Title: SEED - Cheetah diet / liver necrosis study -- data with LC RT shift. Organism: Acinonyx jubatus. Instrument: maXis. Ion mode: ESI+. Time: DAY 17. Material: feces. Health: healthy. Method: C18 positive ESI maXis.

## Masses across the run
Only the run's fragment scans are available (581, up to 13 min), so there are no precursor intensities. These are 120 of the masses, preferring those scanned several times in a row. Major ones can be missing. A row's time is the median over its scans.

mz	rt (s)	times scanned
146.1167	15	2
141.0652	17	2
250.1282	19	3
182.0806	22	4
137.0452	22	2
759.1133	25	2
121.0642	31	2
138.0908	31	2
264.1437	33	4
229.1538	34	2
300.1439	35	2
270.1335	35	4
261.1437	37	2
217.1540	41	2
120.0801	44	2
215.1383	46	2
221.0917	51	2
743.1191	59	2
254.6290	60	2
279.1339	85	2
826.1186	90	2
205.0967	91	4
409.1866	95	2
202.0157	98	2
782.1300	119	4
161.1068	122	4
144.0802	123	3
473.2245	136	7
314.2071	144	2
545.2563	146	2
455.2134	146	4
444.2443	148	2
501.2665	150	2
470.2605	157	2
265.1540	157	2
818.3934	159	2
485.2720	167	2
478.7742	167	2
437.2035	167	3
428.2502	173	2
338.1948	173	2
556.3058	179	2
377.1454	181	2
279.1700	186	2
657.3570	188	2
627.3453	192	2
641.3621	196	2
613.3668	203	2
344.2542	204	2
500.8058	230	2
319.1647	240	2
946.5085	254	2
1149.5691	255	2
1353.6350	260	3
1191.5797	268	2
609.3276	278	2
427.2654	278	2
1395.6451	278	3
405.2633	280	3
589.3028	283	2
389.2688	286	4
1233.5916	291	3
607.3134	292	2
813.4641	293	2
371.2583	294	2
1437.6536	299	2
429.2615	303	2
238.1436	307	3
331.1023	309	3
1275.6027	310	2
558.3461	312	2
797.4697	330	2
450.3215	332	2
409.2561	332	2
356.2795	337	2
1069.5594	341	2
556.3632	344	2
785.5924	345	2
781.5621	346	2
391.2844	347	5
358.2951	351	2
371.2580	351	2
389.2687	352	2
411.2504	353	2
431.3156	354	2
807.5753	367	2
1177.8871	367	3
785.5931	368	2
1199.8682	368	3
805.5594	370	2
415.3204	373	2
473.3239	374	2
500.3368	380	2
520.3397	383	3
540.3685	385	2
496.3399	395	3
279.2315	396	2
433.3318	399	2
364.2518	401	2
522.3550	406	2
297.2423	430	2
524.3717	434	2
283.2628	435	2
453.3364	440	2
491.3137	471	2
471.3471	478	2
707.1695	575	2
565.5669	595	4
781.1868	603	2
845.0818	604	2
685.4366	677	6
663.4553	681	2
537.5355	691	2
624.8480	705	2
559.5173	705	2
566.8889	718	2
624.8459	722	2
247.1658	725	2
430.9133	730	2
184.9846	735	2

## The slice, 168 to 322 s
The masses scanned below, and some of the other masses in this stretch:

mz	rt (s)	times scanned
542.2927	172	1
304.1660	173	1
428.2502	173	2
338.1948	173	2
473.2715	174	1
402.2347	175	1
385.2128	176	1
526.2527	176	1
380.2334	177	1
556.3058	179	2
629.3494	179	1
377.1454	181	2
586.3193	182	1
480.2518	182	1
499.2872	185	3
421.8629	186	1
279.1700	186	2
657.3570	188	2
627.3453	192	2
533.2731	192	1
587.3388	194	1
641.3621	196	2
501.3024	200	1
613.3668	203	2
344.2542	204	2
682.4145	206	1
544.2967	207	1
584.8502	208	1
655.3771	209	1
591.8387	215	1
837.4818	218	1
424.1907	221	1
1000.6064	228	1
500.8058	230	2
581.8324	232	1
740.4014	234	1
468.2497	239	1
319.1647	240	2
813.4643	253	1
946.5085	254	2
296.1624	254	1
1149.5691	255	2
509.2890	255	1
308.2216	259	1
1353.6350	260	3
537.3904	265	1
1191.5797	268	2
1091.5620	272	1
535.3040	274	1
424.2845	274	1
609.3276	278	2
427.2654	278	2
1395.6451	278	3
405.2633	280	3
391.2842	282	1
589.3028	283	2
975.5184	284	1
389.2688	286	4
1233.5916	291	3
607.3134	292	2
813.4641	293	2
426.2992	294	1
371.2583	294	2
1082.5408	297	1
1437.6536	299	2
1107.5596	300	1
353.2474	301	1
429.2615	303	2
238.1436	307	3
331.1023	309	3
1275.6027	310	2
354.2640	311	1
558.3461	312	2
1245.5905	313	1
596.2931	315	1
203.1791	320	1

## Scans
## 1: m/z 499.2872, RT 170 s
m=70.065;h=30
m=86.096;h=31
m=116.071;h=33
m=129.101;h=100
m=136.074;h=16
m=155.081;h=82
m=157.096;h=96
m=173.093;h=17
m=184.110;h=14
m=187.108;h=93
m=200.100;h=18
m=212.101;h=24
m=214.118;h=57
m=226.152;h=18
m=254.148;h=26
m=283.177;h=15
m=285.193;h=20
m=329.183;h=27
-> C22H39N6O7+; most likely C22H38N6O7 as [M+H]+. No structure assigned. Estimated probability 0.89. Likely class: Polypeptides. A better scan would help confirm this.
Annotated peaks: 70.065 C4H8N+; 86.096 C5H12N+; 116.071 C5H10NO2+; 129.101 C6H13N2O+; 136.074 C8H10NO+; 155.081 C7H11N2O2+; 157.096 C7H13N2O2+; 173.093 C10H11N3+•; 187.108 C8H15N2O3+; 200.100 C6H12N6O2+•; 212.101 C9H14N3O3+; 214.118 C9H16N3O3+; 226.152 C9H18N6O+•; 254.148 C12H20N3O3+; 283.177 C15H25NO4+•; 329.183 C19H25N2O3+

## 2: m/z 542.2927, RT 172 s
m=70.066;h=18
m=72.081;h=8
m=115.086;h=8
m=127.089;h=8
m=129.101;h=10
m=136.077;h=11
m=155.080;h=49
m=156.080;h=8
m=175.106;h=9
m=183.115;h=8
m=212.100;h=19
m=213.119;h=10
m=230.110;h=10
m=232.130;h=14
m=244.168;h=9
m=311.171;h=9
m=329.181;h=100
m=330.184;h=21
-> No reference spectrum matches. No formula scored well. Fragments with one fitting formula: 115.086 C5H11N2O+.

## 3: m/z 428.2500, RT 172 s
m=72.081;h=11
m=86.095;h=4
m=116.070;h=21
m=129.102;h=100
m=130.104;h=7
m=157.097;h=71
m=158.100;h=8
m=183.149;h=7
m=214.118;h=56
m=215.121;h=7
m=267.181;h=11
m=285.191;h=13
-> Tentatively CC(C)C(NC(=O)CN)C(=O)NCC(=O)NC(C(=O)N1CCCC1C(=O)O)C(C)C or a related isomer (C19H33N5O6, [M+H]+). Estimated probability 0.61. Likely class: Polypeptides.
Annotated peaks: 72.081 C4H10N+; 116.070 C5H10NO2+; 129.102 C6H13N2O+; 157.097 C7H13N2O2+; 183.149 C10H19N2O+; 214.118 C9H16N3O3+; 267.181 C13H23N4O2+; 285.191 C13H25N4O3+

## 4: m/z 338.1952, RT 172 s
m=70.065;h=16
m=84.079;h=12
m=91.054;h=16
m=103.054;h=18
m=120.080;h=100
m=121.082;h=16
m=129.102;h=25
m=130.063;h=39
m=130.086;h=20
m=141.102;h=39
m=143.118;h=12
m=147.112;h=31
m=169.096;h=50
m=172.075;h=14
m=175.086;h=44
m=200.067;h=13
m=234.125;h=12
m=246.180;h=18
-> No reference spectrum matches. No formula scored well. Fragments with one fitting formula: 147.112 C6H15N2O2+, 143.118 C7H15N2O+, 141.102 C7H13N2O+, 129.102 C6H13N2O+, 120.080 C8H10N+, 103.054 C8H7+, 91.054 C7H7+, 70.065 C4H8N+. Possible markers: 120.080 (phenylalanine immonium), 91.054 (benzyl or tropylium), 70.065 (proline immonium).

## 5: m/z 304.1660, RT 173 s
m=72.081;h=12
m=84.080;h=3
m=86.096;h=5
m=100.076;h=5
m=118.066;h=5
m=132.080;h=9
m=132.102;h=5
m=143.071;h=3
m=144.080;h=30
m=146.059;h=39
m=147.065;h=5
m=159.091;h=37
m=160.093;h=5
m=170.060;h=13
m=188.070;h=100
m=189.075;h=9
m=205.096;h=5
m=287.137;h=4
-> Tentatively Val-trp, CC(C)C(N)C(=O)NC(Cc1c[nH]c2ccccc12)C(=O)O or a related isomer (C16H21N3O3, [M+H]+). Estimated probability 0.62. Likely class: Carboxylic acids and derivatives.
Annotated peaks: 72.081 C4H10N+; 86.096 C5H12N+; 100.076 C5H10NO+; 132.080 C9H10N+; 132.102 C6H14NO2+; 144.080 C10H10N+; 146.059 C9H8NO+; 159.091 C10H11N2+; 170.060 C11H8NO+; 188.070 C11H10NO2+; 205.096 C11H13N2O2+ (loss of C5H9NO)

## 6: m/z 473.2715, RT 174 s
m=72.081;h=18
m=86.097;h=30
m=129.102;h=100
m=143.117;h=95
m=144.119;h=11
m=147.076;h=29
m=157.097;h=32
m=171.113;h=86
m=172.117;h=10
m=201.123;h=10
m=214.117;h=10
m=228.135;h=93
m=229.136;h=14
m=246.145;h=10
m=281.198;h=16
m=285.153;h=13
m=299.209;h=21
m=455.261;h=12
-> C20H37N6O7+; most likely C20H36N6O7 as [M+H]+. No structure assigned. Estimated probability 0.92. Likely class: Polypeptides.
Structure candidates for C20H36N6O7 [M+H]+, most likely first: CC(C)CC(NC(=O)CN)C(=O)NCC(=O)NC(C(=O)NCC(=O)NC(C)C(=O)O)C(C)C (in silico) (0.11); not listed (0.89)
Annotated peaks: 72.081 C4H10N+; 86.097 C5H12N+; 129.102 C6H13N2O+; 143.117 C7H15N2O+; 147.076 C5H11N2O3+; 157.097 C7H13N2O2+; 171.113 C8H15N2O2+; 201.123 C9H17N2O3+; 214.117 C9H16N3O3+; 281.198 C16H27NO3+•; 455.261 C20H35N6O6+ (loss of H2O)

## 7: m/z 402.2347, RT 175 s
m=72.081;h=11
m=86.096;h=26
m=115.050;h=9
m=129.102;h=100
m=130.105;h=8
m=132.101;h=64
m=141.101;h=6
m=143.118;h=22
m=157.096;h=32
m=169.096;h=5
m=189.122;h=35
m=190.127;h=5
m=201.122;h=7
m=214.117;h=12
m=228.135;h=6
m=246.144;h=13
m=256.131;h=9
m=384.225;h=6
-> C17H32N5O6+; most likely C17H31N5O6 as [M+H]+. No structure assigned. Estimated probability 0.90.
Structure candidates for C17H31N5O6 [M+H]+, most likely first: CC(C)CC(NC(=O)CNC(=O)CNC(=O)C(NC(=O)CN)C(C)C)C(=O)O (in silico) (0.19); not listed (0.81)
Annotated peaks: 72.081 C4H10N+; 86.096 C5H12N+; 115.050 C4H7N2O2+; 129.102 C6H13N2O+; 132.101 C6H14NO2+; 141.101 C7H13N2O+; 143.118 C7H15N2O+; 157.096 C7H13N2O2+; 169.096 C8H13N2O2+; 189.122 C8H17N2O3+; 201.122 C9H17N2O3+; 214.117 C9H16N3O3+; 246.144 C10H20N3O4+

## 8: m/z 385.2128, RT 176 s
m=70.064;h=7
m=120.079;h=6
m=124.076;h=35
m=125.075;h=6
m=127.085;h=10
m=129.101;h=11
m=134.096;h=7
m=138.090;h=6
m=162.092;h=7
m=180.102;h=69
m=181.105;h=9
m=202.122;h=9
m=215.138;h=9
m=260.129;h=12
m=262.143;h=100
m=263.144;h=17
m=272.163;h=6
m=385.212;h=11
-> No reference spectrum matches. No formula scored well. Fragments with one fitting formula: 134.096 C9H12N+, 124.076 C7H10NO+, 70.064 C4H8N+.

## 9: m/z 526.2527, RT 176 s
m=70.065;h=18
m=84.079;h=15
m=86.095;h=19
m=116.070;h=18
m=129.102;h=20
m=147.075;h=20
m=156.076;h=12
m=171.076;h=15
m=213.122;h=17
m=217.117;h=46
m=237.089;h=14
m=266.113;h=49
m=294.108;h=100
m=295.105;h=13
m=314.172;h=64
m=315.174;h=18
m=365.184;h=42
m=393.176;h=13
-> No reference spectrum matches. No formula scored well. Fragments with one fitting formula: 156.076 C6H10N3O2+, 147.075 C5H11N2O3+, 129.102 C6H13N2O+, 116.070 C5H10NO2+, 70.065 C4H8N+. Possible markers: 70.065 (proline immonium).

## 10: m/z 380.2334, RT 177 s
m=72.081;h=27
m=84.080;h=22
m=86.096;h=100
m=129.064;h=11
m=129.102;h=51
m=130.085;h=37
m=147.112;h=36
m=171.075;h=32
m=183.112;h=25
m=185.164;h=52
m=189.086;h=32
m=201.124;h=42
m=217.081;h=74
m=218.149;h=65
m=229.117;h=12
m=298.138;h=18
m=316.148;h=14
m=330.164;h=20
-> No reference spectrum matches. No formula scored well. Fragments with one fitting formula: 171.075 C7H11N2O3+, 147.112 C6H15N2O2+, 129.102 C6H13N2O+, 86.096 C5H12N+, 84.080 C5H10N+. Possible markers: 86.096 (leucine or isoleucine immonium), 84.080 (lysine or pipecolate immonium).

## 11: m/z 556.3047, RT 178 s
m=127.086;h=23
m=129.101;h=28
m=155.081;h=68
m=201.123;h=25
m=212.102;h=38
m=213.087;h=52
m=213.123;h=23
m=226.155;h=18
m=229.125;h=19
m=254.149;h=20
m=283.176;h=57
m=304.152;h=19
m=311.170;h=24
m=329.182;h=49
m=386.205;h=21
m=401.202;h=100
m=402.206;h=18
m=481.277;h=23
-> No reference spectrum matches. No formula scored well. Fragments with one fitting formula: 155.081 C7H11N2O2+.

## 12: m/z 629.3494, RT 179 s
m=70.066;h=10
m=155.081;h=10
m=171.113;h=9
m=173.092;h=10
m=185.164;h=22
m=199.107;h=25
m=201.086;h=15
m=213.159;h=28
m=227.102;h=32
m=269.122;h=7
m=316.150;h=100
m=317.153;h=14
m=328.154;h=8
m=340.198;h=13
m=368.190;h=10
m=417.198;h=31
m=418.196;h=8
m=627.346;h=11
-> C28H49N6O10+; most likely C28H48N6O10 as [M+H]+. No structure assigned. Estimated probability 0.95. Likely class: Polypeptides.
Annotated peaks: 70.066 C4H8N+; 155.081 C7H11N2O2+; 173.092 C7H13N2O3+; 185.164 C10H21N2O+; 199.107 C9H15N2O3+; 201.086 C8H13N2O4+; 213.159 C11H21N2O2+; 269.122 C10H21O8+; 328.154 C20H18N5+

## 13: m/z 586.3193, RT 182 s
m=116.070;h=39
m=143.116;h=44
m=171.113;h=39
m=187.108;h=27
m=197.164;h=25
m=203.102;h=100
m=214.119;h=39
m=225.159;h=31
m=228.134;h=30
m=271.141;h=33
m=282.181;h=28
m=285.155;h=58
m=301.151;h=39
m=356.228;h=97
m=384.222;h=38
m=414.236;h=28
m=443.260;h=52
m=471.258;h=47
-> C25H44N7O9+; most likely C25H43N7O9 as [M+H]+. No structure assigned. Estimated probability 0.76.
Annotated peaks: 116.070 C5H10NO2+; 187.108 C8H15N2O3+; 197.164 C11H21N2O+; 225.159 C12H21N2O2+; 228.134 C10H18N3O3+; 356.228 C16H30N5O4+; 414.236 C23H32N3O4+; 443.260 C19H35N6O6+

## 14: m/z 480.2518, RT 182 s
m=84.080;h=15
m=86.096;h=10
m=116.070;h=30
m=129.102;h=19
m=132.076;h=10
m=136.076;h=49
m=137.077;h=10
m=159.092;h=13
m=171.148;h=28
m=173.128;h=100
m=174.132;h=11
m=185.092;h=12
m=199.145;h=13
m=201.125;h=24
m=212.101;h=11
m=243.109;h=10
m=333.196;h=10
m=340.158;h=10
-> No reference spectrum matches. No formula scored well. Fragments with one fitting formula: 173.128 C8H17N2O2+, 171.148 C9H19N2O+, 129.102 C6H13N2O+, 116.070 C5H10NO2+, 86.096 C5H12N+, 84.080 C5H10N+.

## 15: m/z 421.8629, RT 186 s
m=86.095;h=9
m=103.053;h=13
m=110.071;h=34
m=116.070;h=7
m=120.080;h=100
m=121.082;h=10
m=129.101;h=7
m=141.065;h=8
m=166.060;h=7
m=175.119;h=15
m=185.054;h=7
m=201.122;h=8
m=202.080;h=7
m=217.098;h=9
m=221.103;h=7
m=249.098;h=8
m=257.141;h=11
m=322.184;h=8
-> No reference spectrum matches. No formula scored well. Fragments with one fitting formula: 141.065 C6H9N2O2+, 120.080 C8H10N+, 116.070 C5H10NO2+, 110.071 C5H8N3+, 103.053 C8H7+, 86.095 C5H12N+. Possible markers: 120.080 (phenylalanine immonium), 110.071 (histidine immonium).

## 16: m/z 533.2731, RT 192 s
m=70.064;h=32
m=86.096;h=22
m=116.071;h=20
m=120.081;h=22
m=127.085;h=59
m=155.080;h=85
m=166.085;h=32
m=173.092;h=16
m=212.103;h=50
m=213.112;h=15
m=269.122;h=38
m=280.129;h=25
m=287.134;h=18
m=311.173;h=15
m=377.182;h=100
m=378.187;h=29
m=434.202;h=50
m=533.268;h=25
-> C25H37N6O7+; most likely C25H36N6O7 as [M+H]+. No structure assigned. Estimated probability 0.82. Likely class: Polypeptides. A better scan would help confirm this.
Structure candidates for C25H36N6O7 [M+H]+, most likely first: CC(N)C(=O)NC(Cc1c[nH]c2ccccc12)C(=O)NC(CO)C(=O)NC(C(=O)NC(C)C(=O)O)C(C)C (in silico) (0.16); not listed (0.84)
Annotated peaks: 70.064 C4H8N+; 86.096 C5H12N+; 116.071 C5H10NO2+; 120.081 C8H10N+; 127.085 C6H11N2O+; 155.080 C7H11N2O2+; 166.085 C9H12NO2+; 173.092 C7H13N2O3+; 212.103 C9H14N3O3+; 213.112 C12H13N4+; 269.122 C11H17N4O4+; 280.129 C13H18N3O4+; 287.134 C11H19N4O5+; 311.173 C19H23N2O2+; 377.182 C23H25N2O3+; 434.202 C20H28N5O6+ (loss of C5H9NO); 533.268 C25H37N6O7+ (precursor)

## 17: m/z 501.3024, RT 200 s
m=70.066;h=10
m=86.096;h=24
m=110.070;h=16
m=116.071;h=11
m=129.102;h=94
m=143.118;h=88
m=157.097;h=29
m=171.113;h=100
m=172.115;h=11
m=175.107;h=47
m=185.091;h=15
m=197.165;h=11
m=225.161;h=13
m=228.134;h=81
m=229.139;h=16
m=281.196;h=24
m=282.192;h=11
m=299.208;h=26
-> C22H41N6O7+; most likely C22H40N6O7 as [M+H]+. No structure assigned. Estimated probability 0.92. Likely class: Polypeptides.
Annotated peaks: 86.096 C5H12N+; 110.070 C5H8N3+; 116.071 C5H10NO2+; 129.102 C6H13N2O+; 143.118 C7H15N2O+; 157.097 C7H13N2O2+; 171.113 C8H15N2O2+; 175.107 C7H15N2O3+; 185.091 C8H13N2O3+; 228.134 C10H18N3O3+; 281.196 C14H25N4O2+; 282.192 C13H24N5O2+

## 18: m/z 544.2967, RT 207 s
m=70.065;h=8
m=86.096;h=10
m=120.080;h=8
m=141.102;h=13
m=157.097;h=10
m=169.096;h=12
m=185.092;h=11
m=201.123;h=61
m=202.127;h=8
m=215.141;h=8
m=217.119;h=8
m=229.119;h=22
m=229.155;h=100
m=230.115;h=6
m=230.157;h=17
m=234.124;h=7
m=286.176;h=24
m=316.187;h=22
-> C24H42N5O9+; most likely C24H41N5O9 as [M+H]+. No structure assigned. Estimated probability 0.94. Likely class: Polypeptides.
Annotated peaks: 70.065 C4H8N+; 86.096 C5H12N+; 120.080 C8H10N+; 141.102 C7H13N2O+; 157.097 C7H13N2O2+; 169.096 C8H13N2O2+; 185.092 C8H13N2O3+; 201.123 C9H17N2O3+; 229.119 C13H15N3O+•

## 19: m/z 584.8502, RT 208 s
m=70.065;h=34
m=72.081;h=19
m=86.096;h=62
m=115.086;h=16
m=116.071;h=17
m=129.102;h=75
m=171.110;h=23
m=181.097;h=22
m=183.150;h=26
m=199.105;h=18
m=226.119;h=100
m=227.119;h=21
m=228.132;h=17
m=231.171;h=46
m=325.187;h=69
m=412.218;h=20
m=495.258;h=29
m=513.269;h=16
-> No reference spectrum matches. No formula scored well. Fragments with one fitting formula: 129.102 C6H13N2O+, 116.071 C5H10NO2+, 115.086 C5H11N2O+, 86.096 C5H12N+, 72.081 C4H10N+, 70.065 C4H8N+. Possible markers: 86.096 (leucine or isoleucine immonium), 70.065 (proline immonium).

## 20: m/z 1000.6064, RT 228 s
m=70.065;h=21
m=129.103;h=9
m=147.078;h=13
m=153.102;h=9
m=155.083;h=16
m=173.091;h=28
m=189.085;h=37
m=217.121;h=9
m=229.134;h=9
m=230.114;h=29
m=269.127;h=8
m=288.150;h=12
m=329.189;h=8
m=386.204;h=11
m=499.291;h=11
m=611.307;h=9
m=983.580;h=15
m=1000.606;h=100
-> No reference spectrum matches. No formula scored well. Fragments with one fitting formula: 173.091 C7H13N2O3+, 153.102 C8H13N2O+, 70.065 C4H8N+. Possible markers: 70.065 (proline immonium).

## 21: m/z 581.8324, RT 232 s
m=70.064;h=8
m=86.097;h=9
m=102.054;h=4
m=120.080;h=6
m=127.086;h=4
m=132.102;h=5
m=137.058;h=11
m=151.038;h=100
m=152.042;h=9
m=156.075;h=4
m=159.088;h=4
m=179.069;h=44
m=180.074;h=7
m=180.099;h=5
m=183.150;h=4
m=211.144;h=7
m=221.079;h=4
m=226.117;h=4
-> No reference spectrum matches. No formula scored well. Fragments with one fitting formula: 120.080 C8H10N+, 70.064 C4H8N+.

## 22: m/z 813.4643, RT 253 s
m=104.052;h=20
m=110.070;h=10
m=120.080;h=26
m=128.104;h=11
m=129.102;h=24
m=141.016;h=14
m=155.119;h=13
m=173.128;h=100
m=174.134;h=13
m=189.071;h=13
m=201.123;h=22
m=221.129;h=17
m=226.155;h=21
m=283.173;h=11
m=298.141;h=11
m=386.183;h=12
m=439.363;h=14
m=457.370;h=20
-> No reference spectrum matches. No formula scored well. Fragments with one fitting formula: 129.102 C6H13N2O+, 120.080 C8H10N+. Possible markers: 120.080 (phenylalanine immonium).

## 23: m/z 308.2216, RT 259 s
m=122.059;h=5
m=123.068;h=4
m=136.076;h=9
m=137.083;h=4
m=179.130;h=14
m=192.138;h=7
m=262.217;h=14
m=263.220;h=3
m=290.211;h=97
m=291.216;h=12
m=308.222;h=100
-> C18H30NO3+; most likely C18H29NO3 as [M+H]+. No structure assigned. Estimated probability 1.00. Likely class: Pyridines and derivatives.
Annotated peaks: 122.059 C7H8NO+; 136.076 C8H10NO+; 179.130 C11H17NO+•; 192.138 C12H18NO+; 290.211 C18H28NO2+ (loss of H2O); 308.222 C18H30NO3+ (precursor)

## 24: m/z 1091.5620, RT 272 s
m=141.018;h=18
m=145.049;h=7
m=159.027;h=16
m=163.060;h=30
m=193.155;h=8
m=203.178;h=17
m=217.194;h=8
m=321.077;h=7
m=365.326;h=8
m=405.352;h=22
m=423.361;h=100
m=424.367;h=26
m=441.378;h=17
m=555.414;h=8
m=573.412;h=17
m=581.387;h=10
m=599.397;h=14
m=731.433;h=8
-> C53H87O23+; most likely C53H86O23 as [M+H]+. No structure assigned. Estimated probability 0.96.
Structure candidates for C53H86O23 [M+H]+, most likely first: CC1(C)CC(OC2OCC(O)C(O)C2O)C2(C)CCC3(C)C(=CCC4C5(C)CCC(OC6OC(C(=O)O)C(O)C(O)C6OC6OC(CO)C(O)C(O)C6OC6OC(CO)C(O)C(O)C6O)C(C)(CO)C5CCC43C)C2C1 (in silico) (0.09); CC1(C)CC2C3=CCC4C5(C)CCC(OC6OC(C(=O)O)C(O)C(O)C6OC6OC(CO)C(O)C(O)C6OC6OC(CO)C(O)C(O)C6O)C(C)(CO)C5CCC4(C)C3(C)CCC2(C)CC1OC1OCC(O)C(O)C1O (0.08); not listed (0.83)
Annotated peaks: 141.018 C6H5O4+; 145.049 C6H9O4+; 159.027 C6H7O5+; 163.060 C6H11O5+; 203.178 C15H23+; 217.194 C16H25+; 423.361 C30H47O+; 731.433 C41H63O11+

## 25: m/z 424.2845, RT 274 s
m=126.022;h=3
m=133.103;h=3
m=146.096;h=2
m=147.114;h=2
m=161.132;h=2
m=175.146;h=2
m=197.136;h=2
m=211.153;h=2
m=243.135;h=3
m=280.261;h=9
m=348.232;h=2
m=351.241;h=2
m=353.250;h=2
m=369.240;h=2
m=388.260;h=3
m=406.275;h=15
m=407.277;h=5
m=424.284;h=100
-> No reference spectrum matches. No formula scored well. Fragments with one fitting formula: 161.132 C12H17+, 146.096 C10H12N+.

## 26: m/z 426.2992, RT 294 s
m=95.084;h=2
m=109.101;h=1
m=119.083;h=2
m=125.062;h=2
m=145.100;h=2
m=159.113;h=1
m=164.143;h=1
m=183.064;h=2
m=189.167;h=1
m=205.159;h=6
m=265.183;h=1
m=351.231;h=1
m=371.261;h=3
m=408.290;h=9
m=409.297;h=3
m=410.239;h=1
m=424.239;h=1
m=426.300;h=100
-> Best ion formula, uncertain: C27H40NO3+.

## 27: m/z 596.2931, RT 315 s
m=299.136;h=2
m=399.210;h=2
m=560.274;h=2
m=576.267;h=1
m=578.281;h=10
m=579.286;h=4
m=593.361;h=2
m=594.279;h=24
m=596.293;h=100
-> Formula only (level 4): C31H36F3N7O2, [M+H]+.
Annotated peaks: 299.136 C15H18F3N2O+; 560.274 C31H33F3N7+ (loss of 2 H2O); 578.281 C31H35F3N7O+ (loss of H2O); 596.293 C31H37F3N7O2+ (precursor)

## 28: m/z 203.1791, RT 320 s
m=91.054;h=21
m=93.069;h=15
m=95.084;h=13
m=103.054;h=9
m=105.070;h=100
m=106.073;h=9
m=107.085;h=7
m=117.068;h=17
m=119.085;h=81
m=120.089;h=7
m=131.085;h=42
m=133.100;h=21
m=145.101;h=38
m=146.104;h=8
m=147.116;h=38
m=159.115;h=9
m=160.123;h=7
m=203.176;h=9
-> The ion is C15H23+. Estimated probability 1.00.
Annotated peaks: 91.054 C7H7+; 93.069 C7H9+; 95.084 C7H11+; 103.054 C8H7+; 105.070 C8H9+ (loss of C7H14); 107.085 C8H11+ (loss of C7H12); 119.085 C9H11+ (loss of C6H12); 131.085 C10H11+ (loss of C5H12); 133.100 C10H13+ (loss of C5H10); 145.101 C11H13+ (loss of C4H10); 147.116 C11H15+ (loss of C4H8)

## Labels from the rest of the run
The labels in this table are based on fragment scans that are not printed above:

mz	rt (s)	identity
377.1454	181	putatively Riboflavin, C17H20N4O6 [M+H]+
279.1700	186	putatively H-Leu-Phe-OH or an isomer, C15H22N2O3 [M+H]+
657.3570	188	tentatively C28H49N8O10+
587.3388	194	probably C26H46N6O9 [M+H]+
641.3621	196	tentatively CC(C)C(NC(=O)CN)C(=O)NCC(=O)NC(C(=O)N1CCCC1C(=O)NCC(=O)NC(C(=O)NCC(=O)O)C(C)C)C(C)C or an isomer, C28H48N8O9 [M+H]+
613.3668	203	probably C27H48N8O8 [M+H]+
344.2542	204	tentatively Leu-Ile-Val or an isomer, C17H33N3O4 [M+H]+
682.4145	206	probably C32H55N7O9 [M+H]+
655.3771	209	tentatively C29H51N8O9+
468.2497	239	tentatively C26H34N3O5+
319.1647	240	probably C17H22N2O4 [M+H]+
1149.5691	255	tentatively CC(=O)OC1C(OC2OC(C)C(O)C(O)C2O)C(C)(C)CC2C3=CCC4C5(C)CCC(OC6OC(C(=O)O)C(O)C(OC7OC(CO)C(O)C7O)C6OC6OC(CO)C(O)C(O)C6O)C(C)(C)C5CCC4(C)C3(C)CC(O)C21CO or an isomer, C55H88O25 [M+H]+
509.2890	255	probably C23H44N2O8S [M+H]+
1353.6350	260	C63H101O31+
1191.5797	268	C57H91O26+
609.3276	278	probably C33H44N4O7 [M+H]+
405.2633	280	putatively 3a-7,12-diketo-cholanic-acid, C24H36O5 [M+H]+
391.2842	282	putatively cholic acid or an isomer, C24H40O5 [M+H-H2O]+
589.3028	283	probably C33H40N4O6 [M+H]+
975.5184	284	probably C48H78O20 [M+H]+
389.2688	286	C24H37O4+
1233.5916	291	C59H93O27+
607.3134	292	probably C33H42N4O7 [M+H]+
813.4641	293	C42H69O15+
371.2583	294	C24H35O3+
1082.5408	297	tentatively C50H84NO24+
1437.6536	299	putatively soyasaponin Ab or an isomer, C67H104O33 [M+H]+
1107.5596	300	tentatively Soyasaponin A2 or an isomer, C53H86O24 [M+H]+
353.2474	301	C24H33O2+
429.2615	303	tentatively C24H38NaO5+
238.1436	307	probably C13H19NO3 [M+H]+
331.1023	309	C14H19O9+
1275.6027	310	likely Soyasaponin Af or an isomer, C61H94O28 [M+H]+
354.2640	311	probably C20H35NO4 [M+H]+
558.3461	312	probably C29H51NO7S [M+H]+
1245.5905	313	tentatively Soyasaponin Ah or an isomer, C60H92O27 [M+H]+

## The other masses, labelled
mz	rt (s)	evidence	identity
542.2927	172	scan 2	unlabelled
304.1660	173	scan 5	tentatively Val-trp or an isomer, C16H21N3O3 [M+H]+
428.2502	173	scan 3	tentatively CC(C)C(NC(=O)CN)C(=O)NCC(=O)NC(C(=O)N1CCCC1C(=O)O)C(C)C or an isomer, C19H33N5O6 [M+H]+
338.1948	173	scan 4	unlabelled
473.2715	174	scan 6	probably C20H36N6O7 [M+H]+
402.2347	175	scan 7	probably C17H31N5O6 [M+H]+
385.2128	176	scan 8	unlabelled
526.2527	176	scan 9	unlabelled
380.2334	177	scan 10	unlabelled
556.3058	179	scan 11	unlabelled
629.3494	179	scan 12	probably C28H48N6O10 [M+H]+
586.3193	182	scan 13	probably C25H43N7O9 [M+H]+
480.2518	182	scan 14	unlabelled
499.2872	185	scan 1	probably C22H38N6O7 [M+H]+
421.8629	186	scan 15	unlabelled
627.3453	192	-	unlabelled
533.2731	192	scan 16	probably C25H36N6O7 [M+H]+
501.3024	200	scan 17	probably C22H40N6O7 [M+H]+
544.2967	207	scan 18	probably C24H41N5O9 [M+H]+
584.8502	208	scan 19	unlabelled
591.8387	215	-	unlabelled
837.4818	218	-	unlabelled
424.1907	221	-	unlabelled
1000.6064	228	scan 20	unlabelled
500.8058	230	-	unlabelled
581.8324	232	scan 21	unlabelled
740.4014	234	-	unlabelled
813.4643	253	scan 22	unlabelled
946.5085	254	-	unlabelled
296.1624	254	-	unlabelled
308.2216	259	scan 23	probably C18H29NO3 [M+H]+
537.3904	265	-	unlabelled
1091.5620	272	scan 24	probably C53H86O23 [M+H]+
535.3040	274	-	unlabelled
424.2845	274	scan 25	unlabelled
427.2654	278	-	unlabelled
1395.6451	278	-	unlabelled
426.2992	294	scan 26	tentatively C27H40NO3+
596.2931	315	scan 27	probably C31H36F3N7O2 [M+H]+
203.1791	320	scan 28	C15H23+